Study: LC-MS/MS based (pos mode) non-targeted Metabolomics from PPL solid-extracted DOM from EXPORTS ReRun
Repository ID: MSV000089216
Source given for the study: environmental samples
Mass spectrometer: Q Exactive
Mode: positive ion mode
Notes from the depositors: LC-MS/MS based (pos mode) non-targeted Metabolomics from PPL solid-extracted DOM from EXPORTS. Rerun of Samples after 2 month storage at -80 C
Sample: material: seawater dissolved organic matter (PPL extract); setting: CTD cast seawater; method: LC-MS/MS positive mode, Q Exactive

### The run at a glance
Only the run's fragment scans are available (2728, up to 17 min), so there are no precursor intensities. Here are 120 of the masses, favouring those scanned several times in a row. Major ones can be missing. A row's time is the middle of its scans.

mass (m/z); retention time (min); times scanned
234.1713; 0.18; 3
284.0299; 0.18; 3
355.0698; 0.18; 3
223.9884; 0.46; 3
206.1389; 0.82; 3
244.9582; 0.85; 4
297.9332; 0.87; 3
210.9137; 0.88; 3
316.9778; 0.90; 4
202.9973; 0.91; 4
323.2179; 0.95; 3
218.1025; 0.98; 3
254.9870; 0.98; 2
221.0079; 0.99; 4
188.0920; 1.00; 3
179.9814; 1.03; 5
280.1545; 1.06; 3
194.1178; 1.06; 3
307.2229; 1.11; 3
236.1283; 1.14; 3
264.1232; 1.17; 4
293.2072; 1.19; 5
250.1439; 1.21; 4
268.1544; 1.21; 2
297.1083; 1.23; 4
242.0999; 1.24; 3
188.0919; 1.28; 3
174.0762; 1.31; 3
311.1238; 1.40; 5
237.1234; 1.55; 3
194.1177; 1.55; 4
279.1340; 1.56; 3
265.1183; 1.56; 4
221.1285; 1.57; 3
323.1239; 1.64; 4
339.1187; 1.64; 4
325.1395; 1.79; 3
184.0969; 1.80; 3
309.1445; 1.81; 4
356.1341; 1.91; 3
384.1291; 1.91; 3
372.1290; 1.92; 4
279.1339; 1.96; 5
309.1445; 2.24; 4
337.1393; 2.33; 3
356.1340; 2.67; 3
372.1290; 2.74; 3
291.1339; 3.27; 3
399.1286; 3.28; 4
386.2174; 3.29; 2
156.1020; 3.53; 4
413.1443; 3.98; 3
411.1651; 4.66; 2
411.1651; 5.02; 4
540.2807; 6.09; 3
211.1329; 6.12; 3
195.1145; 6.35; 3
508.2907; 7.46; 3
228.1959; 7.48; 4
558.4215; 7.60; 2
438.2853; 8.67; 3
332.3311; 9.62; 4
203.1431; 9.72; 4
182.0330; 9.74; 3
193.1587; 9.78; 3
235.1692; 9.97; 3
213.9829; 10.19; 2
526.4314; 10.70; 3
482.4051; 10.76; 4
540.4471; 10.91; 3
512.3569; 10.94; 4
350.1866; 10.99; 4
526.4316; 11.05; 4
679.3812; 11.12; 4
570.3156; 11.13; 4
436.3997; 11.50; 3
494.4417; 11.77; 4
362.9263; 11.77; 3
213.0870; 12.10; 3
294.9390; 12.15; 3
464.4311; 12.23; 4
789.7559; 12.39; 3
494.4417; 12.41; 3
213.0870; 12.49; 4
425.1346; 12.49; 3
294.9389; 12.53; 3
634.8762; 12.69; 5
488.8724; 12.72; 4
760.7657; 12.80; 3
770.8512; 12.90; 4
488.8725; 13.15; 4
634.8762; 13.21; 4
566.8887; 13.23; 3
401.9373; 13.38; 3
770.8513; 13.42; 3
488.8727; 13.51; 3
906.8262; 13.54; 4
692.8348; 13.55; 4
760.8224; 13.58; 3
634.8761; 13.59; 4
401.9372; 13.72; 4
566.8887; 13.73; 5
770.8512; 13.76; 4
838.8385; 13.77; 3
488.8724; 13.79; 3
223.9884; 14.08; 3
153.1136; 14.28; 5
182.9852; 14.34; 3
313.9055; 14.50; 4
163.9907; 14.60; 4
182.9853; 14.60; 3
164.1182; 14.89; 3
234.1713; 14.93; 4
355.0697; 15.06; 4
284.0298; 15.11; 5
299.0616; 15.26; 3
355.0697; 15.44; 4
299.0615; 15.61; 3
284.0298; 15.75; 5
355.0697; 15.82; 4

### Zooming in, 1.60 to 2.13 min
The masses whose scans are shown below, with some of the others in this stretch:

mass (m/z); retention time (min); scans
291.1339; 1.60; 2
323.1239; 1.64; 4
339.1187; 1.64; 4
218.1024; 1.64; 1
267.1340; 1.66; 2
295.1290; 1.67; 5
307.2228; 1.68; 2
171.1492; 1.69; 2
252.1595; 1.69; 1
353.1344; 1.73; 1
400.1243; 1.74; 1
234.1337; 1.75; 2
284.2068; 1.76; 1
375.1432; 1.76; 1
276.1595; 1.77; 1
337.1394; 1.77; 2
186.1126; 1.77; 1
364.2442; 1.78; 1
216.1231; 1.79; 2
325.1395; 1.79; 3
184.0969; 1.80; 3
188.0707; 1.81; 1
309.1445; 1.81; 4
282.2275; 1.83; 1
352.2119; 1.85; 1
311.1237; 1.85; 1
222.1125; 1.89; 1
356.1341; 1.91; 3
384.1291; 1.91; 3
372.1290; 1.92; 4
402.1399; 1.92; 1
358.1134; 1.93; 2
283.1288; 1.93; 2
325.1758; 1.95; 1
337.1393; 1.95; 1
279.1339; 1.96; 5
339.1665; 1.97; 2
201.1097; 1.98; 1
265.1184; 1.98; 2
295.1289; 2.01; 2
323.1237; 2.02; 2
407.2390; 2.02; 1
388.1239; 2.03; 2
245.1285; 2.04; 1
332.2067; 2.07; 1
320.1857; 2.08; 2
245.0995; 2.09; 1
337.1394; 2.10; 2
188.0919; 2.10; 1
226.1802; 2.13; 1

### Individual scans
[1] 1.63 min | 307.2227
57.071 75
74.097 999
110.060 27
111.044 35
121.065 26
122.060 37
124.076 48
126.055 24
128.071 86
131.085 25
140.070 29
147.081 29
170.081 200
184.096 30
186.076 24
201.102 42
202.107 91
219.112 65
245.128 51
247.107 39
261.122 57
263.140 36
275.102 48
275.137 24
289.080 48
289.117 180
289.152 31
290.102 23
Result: By mass alone: 74.097 C4H12N+. Tentative formulas, best first: C14H31N2O5+, score 0.10. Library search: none.

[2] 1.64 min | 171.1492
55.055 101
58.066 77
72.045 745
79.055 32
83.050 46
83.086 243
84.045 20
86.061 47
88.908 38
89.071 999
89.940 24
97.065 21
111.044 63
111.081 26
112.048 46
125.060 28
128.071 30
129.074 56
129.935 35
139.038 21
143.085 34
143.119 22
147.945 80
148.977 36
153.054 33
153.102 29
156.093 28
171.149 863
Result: C9H19N2O+; most likely C9H18N2O as [M+H]+. No structure assigned. Confidence 0.87.
Peak formulas, by exact mass: 171.149 C9H19N2O+ (precursor) | 89.071 C3H9N2O+ (loss of C6H10) | 86.061 C4H8NO+ (loss of C5H11N) | 83.086 C6H11+ (loss of C3H8N2O) | 83.050 C5H7O+ (loss of C4H12N2) | 72.045 C3H6NO+ (loss of C6H13N) | 58.066 C3H8N+ (loss of C6H11NO) | 55.055 C4H7+ (loss of C5H12N2O)
Candidates for C9H18N2O [M+H]+, with the chance of each: 3-Cyclohexyl-1,1-dimethylurea, CN(C)C(=O)NC1CCCCC1, p=0.14 | none of these, p=0.86

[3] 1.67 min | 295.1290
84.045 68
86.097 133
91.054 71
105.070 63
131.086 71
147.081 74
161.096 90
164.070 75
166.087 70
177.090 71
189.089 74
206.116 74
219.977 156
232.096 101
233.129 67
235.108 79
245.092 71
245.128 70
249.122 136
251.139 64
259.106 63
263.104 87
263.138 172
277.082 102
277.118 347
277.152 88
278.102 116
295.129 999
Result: Composition C14H19N2O5+; not identified further.

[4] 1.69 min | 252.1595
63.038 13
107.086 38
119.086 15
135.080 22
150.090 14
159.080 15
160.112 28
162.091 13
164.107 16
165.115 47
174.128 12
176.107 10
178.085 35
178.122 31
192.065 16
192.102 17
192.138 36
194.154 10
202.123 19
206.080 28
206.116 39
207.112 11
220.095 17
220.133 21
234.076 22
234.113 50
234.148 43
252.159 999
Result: C14H22NO3+; most likely C14H21NO3 as [M+H]+. No structure assigned. Confidence 0.72.
Peak formulas, by exact mass: 252.159 C14H22NO3+ (precursor) | 202.123 C13H16NO+ | 194.154 C12H20NO+ (loss of C2H2O2) | 192.138 C12H18NO+ (loss of C2H4O2) | 192.102 C11H14NO2+ (loss of C3H8O) | 178.122 C11H16NO+ (loss of C3H6O2) | 176.107 C11H14NO+ (loss of C3H8O2) | 174.128 C12H16N+ (loss of C2H6O3) | 165.115 C10H15NO+• | 164.107 C10H14NO+ (loss of C4H8O2) | 162.091 C10H12NO+ (loss of C4H10O2) | 160.112 C11H14N+ (loss of C3H8O3) | 159.080 C11H11O+ | 135.080 C9H11O+ (loss of C5H11NO2) | 119.086 C9H11+ (loss of C5H11NO3) | 107.086 C8H11+ (loss of C6H11NO3)

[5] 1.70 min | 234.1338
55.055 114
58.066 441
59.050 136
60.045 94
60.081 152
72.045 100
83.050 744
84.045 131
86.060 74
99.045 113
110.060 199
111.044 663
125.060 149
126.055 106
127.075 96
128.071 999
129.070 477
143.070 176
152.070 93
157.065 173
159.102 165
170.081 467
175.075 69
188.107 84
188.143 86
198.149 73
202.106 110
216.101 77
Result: Tentative composition C10H20NO5+. Confidence 0.88.
Peak formulas, by exact mass: 170.081 C8H12NO3+ | 159.102 C8H15O3+ (loss of C2H5NO2) | 152.070 C8H10NO2+ | 143.070 C7H11O3+ (loss of C3H9NO2) | 128.071 C6H10NO2+ (loss of C4H10O3) | 127.075 C7H11O2+ (loss of C3H9NO3) | 126.055 C6H8NO2+ | 125.060 C7H9O2+ | 111.044 C6H7O2+ | 110.060 C6H8NO+ | 99.045 C5H7O2+ (loss of C5H13NO3) | 86.060 C4H8NO+ (loss of C6H12O4) | 84.045 C4H6NO+ (loss of C6H14O4) | 83.050 C5H7O+ (loss of C5H13NO4) | 72.045 C3H6NO+ (loss of C7H14O4) | 60.081 C3H10N+ (loss of C7H10O5) | 60.045 C2H6NO+ (loss of C8H14O4) | 59.050 C3H7O+ (loss of C7H13NO4) | 58.066 C3H8N+ (loss of C7H12O5) | 55.055 C4H7+ (loss of C6H13NO5)
Candidates for C10H19NO5 [M+H]+, with the chance of each: N-(3-hydroxy-2,5-dimethoxy-6-methyloxan-4-yl)acetamide, COC1OC(C)C(OC)C(NC(C)=O)C1O, p=0.05 | N-[2-ethoxy-5-hydroxy-6-(hydroxymethyl)oxan-3-yl]acetamide, CCOC1OC(CO)C(O)CC1NC(C)=O, p=0.04 | CCC(=O)NC1C(C)OC(OC)C(O)C1O, p=0.04 | none of these, p=0.87

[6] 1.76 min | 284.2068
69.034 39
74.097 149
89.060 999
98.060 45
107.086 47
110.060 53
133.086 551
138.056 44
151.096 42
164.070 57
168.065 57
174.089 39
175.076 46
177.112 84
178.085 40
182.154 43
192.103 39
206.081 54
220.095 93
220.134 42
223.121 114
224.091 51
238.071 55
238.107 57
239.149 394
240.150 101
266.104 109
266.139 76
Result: C12H30NO6+; most likely C12H26O6 as [M+NH4]+. No structure assigned. Confidence 0.80.
Peak formulas, by exact mass: 239.149 C10H23O6+ (loss of C2H7N) | 182.154 C11H20NO+ | 151.096 C6H15O4+ (loss of C6H15NO2) | 133.086 C6H13O3+ | 107.086 C8H11+ | 89.060 C4H9O2+

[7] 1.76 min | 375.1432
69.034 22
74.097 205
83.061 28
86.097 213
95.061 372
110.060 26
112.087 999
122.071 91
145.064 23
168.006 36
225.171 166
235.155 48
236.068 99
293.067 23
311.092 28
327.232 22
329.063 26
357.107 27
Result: By mass alone: 122.071 C6H8N3+, 112.087 C5H10N3+, 95.061 C5H7N2+, 86.097 C5H12N+, 74.097 C4H12N+. Possible markers: 86.097 (leucine or isoleucine immonium). No formula scored well. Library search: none.

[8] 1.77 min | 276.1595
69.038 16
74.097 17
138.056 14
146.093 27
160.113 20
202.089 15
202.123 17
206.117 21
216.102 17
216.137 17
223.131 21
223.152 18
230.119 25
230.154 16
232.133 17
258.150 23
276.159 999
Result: C16H22NO3+; most likely C16H21NO3 as [M+H]+. No structure assigned. Confidence 0.72.
Peak formulas, by exact mass: 276.159 C16H22NO3+ (precursor) | 258.150 C16H20NO2+ (loss of H2O) | 230.154 C15H20NO+ (loss of CH2O2) | 230.119 C14H16NO2+ (loss of C2H6O) | 216.102 C13H14NO2+ (loss of C3H8O) | 202.123 C13H16NO+ (loss of C3H6O2) | 160.113 C11H14N+ (loss of C5H8O3) | 138.056 C7H8NO2+ (loss of C9H14O) | 74.097 C4H12N+
Candidates for C16H21NO3 [M+H]+, with the chance of each: 5,5-diethyl-3,3-dimethyl-6-pyridin-2-yloxane-2,4-dione, CCC1(CC)C(=O)C(C)(C)C(=O)OC1c1ccccn1, p=0.12 | CCC1c2cc(C)c3c(c2OC1CO)C(C)(C)C(=O)N3, p=0.04 | none of these, p=0.84

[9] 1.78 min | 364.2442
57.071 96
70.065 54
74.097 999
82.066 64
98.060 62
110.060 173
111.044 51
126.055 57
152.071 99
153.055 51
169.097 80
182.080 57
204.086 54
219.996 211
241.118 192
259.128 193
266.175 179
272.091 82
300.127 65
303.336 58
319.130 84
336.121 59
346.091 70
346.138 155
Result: By mass alone: 153.055 C8H9O3+, 152.071 C8H10NO2+, 111.044 C6H7O2+, 110.060 C6H8NO+, 98.060 C5H8NO+, 82.066 C5H8N+, 74.097 C4H12N+, 70.065 C4H8N+. Tentative formulas, best first: C16H34N3O6+, score 0.10. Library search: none.

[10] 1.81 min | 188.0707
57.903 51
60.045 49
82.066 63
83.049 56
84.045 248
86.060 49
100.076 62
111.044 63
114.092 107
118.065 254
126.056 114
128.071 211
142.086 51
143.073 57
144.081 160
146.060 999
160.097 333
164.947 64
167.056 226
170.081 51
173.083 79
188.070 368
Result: Composition C11H10NO2+; not identified further. Confidence 0.99.
Peak formulas, by exact mass: 188.070 C11H10NO2+ (precursor) | 146.060 C9H8NO+ (loss of C2H2O) | 144.081 C10H10N+ (loss of CO2) | 118.065 C8H8N+ (loss of C3H2O2) | 111.044 C6H7O2+ (loss of C5H3N) | 84.045 C4H6NO+ (loss of C7H4O) | 83.049 C5H7O+ (loss of C6H3NO)

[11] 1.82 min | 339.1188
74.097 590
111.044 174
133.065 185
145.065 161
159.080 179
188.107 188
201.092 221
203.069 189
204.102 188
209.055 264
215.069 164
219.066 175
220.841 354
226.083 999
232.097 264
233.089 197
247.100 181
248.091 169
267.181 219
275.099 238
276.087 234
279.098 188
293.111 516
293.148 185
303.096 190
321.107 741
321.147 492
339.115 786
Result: Composition C15H19N2O7+; not identified further. A better scan would help confirm this.

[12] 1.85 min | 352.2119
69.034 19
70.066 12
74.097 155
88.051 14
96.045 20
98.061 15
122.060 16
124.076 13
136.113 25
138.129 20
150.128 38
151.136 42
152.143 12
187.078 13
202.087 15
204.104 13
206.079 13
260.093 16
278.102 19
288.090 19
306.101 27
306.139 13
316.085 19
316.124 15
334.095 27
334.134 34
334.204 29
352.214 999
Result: C19H30NO5+; most likely C19H29NO5 as [M+H]+. No structure assigned. Confidence 0.73.
Peak formulas, by exact mass: 352.214 C19H30NO5+ (precursor) | 152.143 C10H18N+ | 150.128 C10H16N+ | 138.129 C9H16N+ | 136.113 C9H14N+ | 124.076 C7H10NO+ | 122.060 C7H8NO+ | 98.061 C5H8NO+ | 96.045 C5H6NO+ | 74.097 C4H12N+ | 70.066 C4H8N+ | 69.034 C4H5O+

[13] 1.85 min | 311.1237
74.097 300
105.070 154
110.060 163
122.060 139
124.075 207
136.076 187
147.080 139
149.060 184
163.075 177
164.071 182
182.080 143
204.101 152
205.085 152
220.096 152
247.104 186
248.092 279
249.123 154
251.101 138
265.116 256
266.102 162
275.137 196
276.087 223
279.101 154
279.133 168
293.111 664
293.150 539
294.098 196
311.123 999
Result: Neutral losses: NH3 to 294.098, H2O + NH3 to 276.087, CH3NO to 266.102. By mass alone: 122.060 C7H8NO+, 110.060 C6H8NO+, 105.070 C8H9+, 74.097 C4H12N+. No formula scored well. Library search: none.

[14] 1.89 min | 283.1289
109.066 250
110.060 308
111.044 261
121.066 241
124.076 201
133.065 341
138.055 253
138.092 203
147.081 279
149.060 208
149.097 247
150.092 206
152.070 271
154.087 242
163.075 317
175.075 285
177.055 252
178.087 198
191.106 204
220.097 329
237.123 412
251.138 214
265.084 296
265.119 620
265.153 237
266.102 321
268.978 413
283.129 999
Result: Tentative composition C13H19N2O5+. Confidence 0.85.
Peak formulas, by exact mass: 283.129 C13H19N2O5+ (precursor) | 265.119 C13H17N2O4+ (loss of H2O) | 220.097 C12H14NO3+ (loss of CH5NO2) | 191.106 C12H15O2+ (loss of CH4N2O3) | 178.087 C10H12NO2+ (loss of C3H7NO3) | 177.055 C10H9O3+ (loss of C3H10N2O2) | 154.087 C8H12NO2+ (loss of C5H7NO3) | 150.092 C9H12NO+ (loss of C4H7NO4) | 149.097 C10H13O+ (loss of C3H6N2O4) | 149.060 C9H9O2+ (loss of C4H10N2O3) | 147.081 C10H11O+ (loss of C3H8N2O4) | 138.092 C8H12NO+ (loss of C5H7NO4) | 138.055 C7H8NO2+ (loss of C6H11NO3) | 133.065 C9H9O+ (loss of C4H10N2O4) | 124.076 C7H10NO+ (loss of C6H9NO4) | 121.066 C8H9O+ (loss of C5H10N2O4) | 111.044 C6H7O2+ (loss of C7H12N2O3) | 110.060 C6H8NO+ (loss of C7H11NO4) | 109.066 C7H9O+ (loss of C6H10N2O4)

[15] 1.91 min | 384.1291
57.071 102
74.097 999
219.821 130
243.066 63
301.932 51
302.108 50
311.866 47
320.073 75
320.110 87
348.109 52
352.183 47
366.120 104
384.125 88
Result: C17H22NO9+; most likely C17H21NO9 as [M+H]+. No structure assigned. A better scan would help confirm this. Confidence 0.77.
Peak formulas, by exact mass: 366.120 C17H20NO8+ (loss of H2O) | 348.109 C17H18NO7+ (loss of 2 H2O) | 243.066 C14H11O4+ | 74.097 C4H12N+ | 57.071 C4H9+
Candidates for C17H21NO9 [M+H]+, with the chance of each: CC(=O)OC1C(=O)NC2OC(=O)C34CC(=O)OC3C(O)C(O)(C(C)(C)C)C214, p=0.12 | none of these, p=0.88

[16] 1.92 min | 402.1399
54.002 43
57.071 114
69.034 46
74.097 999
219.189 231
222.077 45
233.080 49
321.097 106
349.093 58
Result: Tentative composition C17H24NO10+. Another ion of the same compound would help confirm this. Confidence 0.75.
Peak formulas, by exact mass: 349.093 C17H17O8+ (loss of 2 H2O + NH3) | 222.077 C11H12NO4+ (loss of C6H12O6) | 74.097 C4H12N+ | 69.034 C4H5O+ | 57.071 C4H9+

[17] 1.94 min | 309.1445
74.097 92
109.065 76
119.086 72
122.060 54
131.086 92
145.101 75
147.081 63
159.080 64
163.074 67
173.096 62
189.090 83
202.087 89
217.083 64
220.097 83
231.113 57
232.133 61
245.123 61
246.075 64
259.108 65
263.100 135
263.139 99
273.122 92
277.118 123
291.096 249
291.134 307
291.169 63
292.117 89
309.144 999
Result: C15H21N2O5+; most likely C15H20N2O5 as [M+H]+. No structure assigned. Confidence 0.79.
Peak formulas, by exact mass: 309.144 C15H21N2O5+ (precursor) | 277.118 C14H17N2O4+ (loss of CH4O) | 259.108 C14H15N2O3+ | 231.113 C13H15N2O2+ (loss of C2H6O3) | 220.097 C12H14NO3+ (loss of C3H7NO2) | 217.083 C8H13N2O5+ (loss of C7H8) | 202.087 C12H12NO2+ (loss of C3H9NO3) | 173.096 C12H13O+ (loss of C3H8N2O4) | 159.080 C11H11O+ (loss of C4H10N2O4) | 147.081 C10H11O+ (loss of C5H10N2O4) | 145.101 C11H13+ (loss of C4H8N2O5) | 131.086 C10H11+ (loss of C5H10N2O5) | 122.060 C7H8NO+ (loss of C8H13NO4) | 119.086 C9H11+ (loss of C6H10N2O5) | 109.065 C7H9O+ | 74.097 C4H12N+

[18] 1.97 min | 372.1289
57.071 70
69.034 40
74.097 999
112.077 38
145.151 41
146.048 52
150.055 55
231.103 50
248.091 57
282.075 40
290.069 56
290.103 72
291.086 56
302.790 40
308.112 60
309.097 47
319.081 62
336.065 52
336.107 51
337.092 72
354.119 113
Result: Tentative composition C16H22NO9+. A better scan would help confirm this. Confidence 0.90.
Peak formulas, by exact mass: 354.119 C16H20NO8+ (loss of H2O) | 337.092 C16H17O8+ (loss of H2O + NH3) | 309.097 C15H17O7+ (loss of CH5NO2) | 291.086 C15H15O6+ | 290.103 C15H16NO5+ | 150.055 C8H8NO2+ | 57.071 C4H9+

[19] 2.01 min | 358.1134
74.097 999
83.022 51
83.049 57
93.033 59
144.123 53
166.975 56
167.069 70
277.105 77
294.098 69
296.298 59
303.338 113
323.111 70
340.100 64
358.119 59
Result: Tentative composition C15H20NO9+. A better scan would help confirm this. Confidence 0.80.
Peak formulas, by exact mass: 294.098 C14H16NO6+ (loss of CH2O2 + H2O) | 93.033 C6H5O+ | 83.049 C5H7O+ | 74.097 C4H12N+

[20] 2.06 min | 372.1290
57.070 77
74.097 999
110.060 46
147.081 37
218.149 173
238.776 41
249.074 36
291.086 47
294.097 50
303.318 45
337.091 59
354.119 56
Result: Tentative composition C16H22NO9+. A better scan would help confirm this. Confidence 0.90.
Peak formulas, by exact mass: 354.119 C16H20NO8+ (loss of H2O) | 294.097 C14H16NO6+ (loss of C2H6O3) | 57.070 C4H9+

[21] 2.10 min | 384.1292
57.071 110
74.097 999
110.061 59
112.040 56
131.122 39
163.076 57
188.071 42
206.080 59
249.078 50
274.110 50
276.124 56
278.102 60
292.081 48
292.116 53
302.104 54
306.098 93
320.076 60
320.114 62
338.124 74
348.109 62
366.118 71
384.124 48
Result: Tentative composition C17H22NO9+. A better scan would help confirm this. Confidence 0.83.
Peak formulas, by exact mass: 348.109 C17H18NO7+ (loss of 2 H2O) | 338.124 C16H20NO7+ (loss of CH2O2) | 320.114 C16H18NO6+ (loss of CH2O2 + H2O) | 306.098 C15H16NO6+ (loss of C2H6O3) | 276.124 C15H18NO4+ (loss of C2H4O5) | 188.071 C11H10NO2+ (loss of C6H12O7) | 163.076 C10H11O2+ | 112.040 C5H6NO2+ | 110.061 C6H8NO+ | 74.097 C4H12N+ | 57.071 C4H9+

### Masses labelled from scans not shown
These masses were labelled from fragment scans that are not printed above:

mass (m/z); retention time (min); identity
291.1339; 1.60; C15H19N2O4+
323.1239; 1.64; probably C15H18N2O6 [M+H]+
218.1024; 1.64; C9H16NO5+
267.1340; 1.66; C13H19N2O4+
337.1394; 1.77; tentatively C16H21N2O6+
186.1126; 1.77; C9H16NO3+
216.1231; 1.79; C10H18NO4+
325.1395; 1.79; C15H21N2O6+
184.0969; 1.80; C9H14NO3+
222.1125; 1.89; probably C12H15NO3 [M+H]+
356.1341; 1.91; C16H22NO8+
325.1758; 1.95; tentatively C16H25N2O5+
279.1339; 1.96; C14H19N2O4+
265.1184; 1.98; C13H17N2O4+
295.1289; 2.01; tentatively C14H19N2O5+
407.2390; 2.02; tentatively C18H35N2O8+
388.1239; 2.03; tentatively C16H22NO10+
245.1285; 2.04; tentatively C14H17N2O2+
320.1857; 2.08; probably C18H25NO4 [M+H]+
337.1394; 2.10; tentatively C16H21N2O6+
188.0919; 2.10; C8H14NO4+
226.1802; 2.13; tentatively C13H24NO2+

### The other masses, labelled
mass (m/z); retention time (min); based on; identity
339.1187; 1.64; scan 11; probably C15H19N2O7+
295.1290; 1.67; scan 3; probably C14H19N2O5+
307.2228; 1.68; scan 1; unlabelled
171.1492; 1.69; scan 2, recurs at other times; probably C9H18N2O [M+H]+ (perhaps background, or a peak's tail)
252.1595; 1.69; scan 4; probably C14H21NO3 [M+H]+
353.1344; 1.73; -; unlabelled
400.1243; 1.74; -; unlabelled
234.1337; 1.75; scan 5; tentatively C10H20NO5+
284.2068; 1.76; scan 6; probably C12H26O6 [M+NH4]+
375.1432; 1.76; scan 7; unlabelled
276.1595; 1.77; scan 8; probably C16H21NO3 [M+H]+
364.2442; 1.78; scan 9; unlabelled
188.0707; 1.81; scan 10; C11H10NO2+
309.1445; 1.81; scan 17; probably C15H20N2O5 [M+H]+
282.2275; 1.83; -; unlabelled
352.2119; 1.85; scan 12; probably C19H29NO5 [M+H]+
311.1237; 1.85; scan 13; unlabelled
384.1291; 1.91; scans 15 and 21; probably C17H21NO9 [M+H]+
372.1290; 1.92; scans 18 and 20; tentatively C16H22NO9+
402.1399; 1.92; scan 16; tentatively C17H24NO10+
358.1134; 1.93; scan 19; tentatively C15H20NO9+
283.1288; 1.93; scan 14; tentatively C13H19N2O5+
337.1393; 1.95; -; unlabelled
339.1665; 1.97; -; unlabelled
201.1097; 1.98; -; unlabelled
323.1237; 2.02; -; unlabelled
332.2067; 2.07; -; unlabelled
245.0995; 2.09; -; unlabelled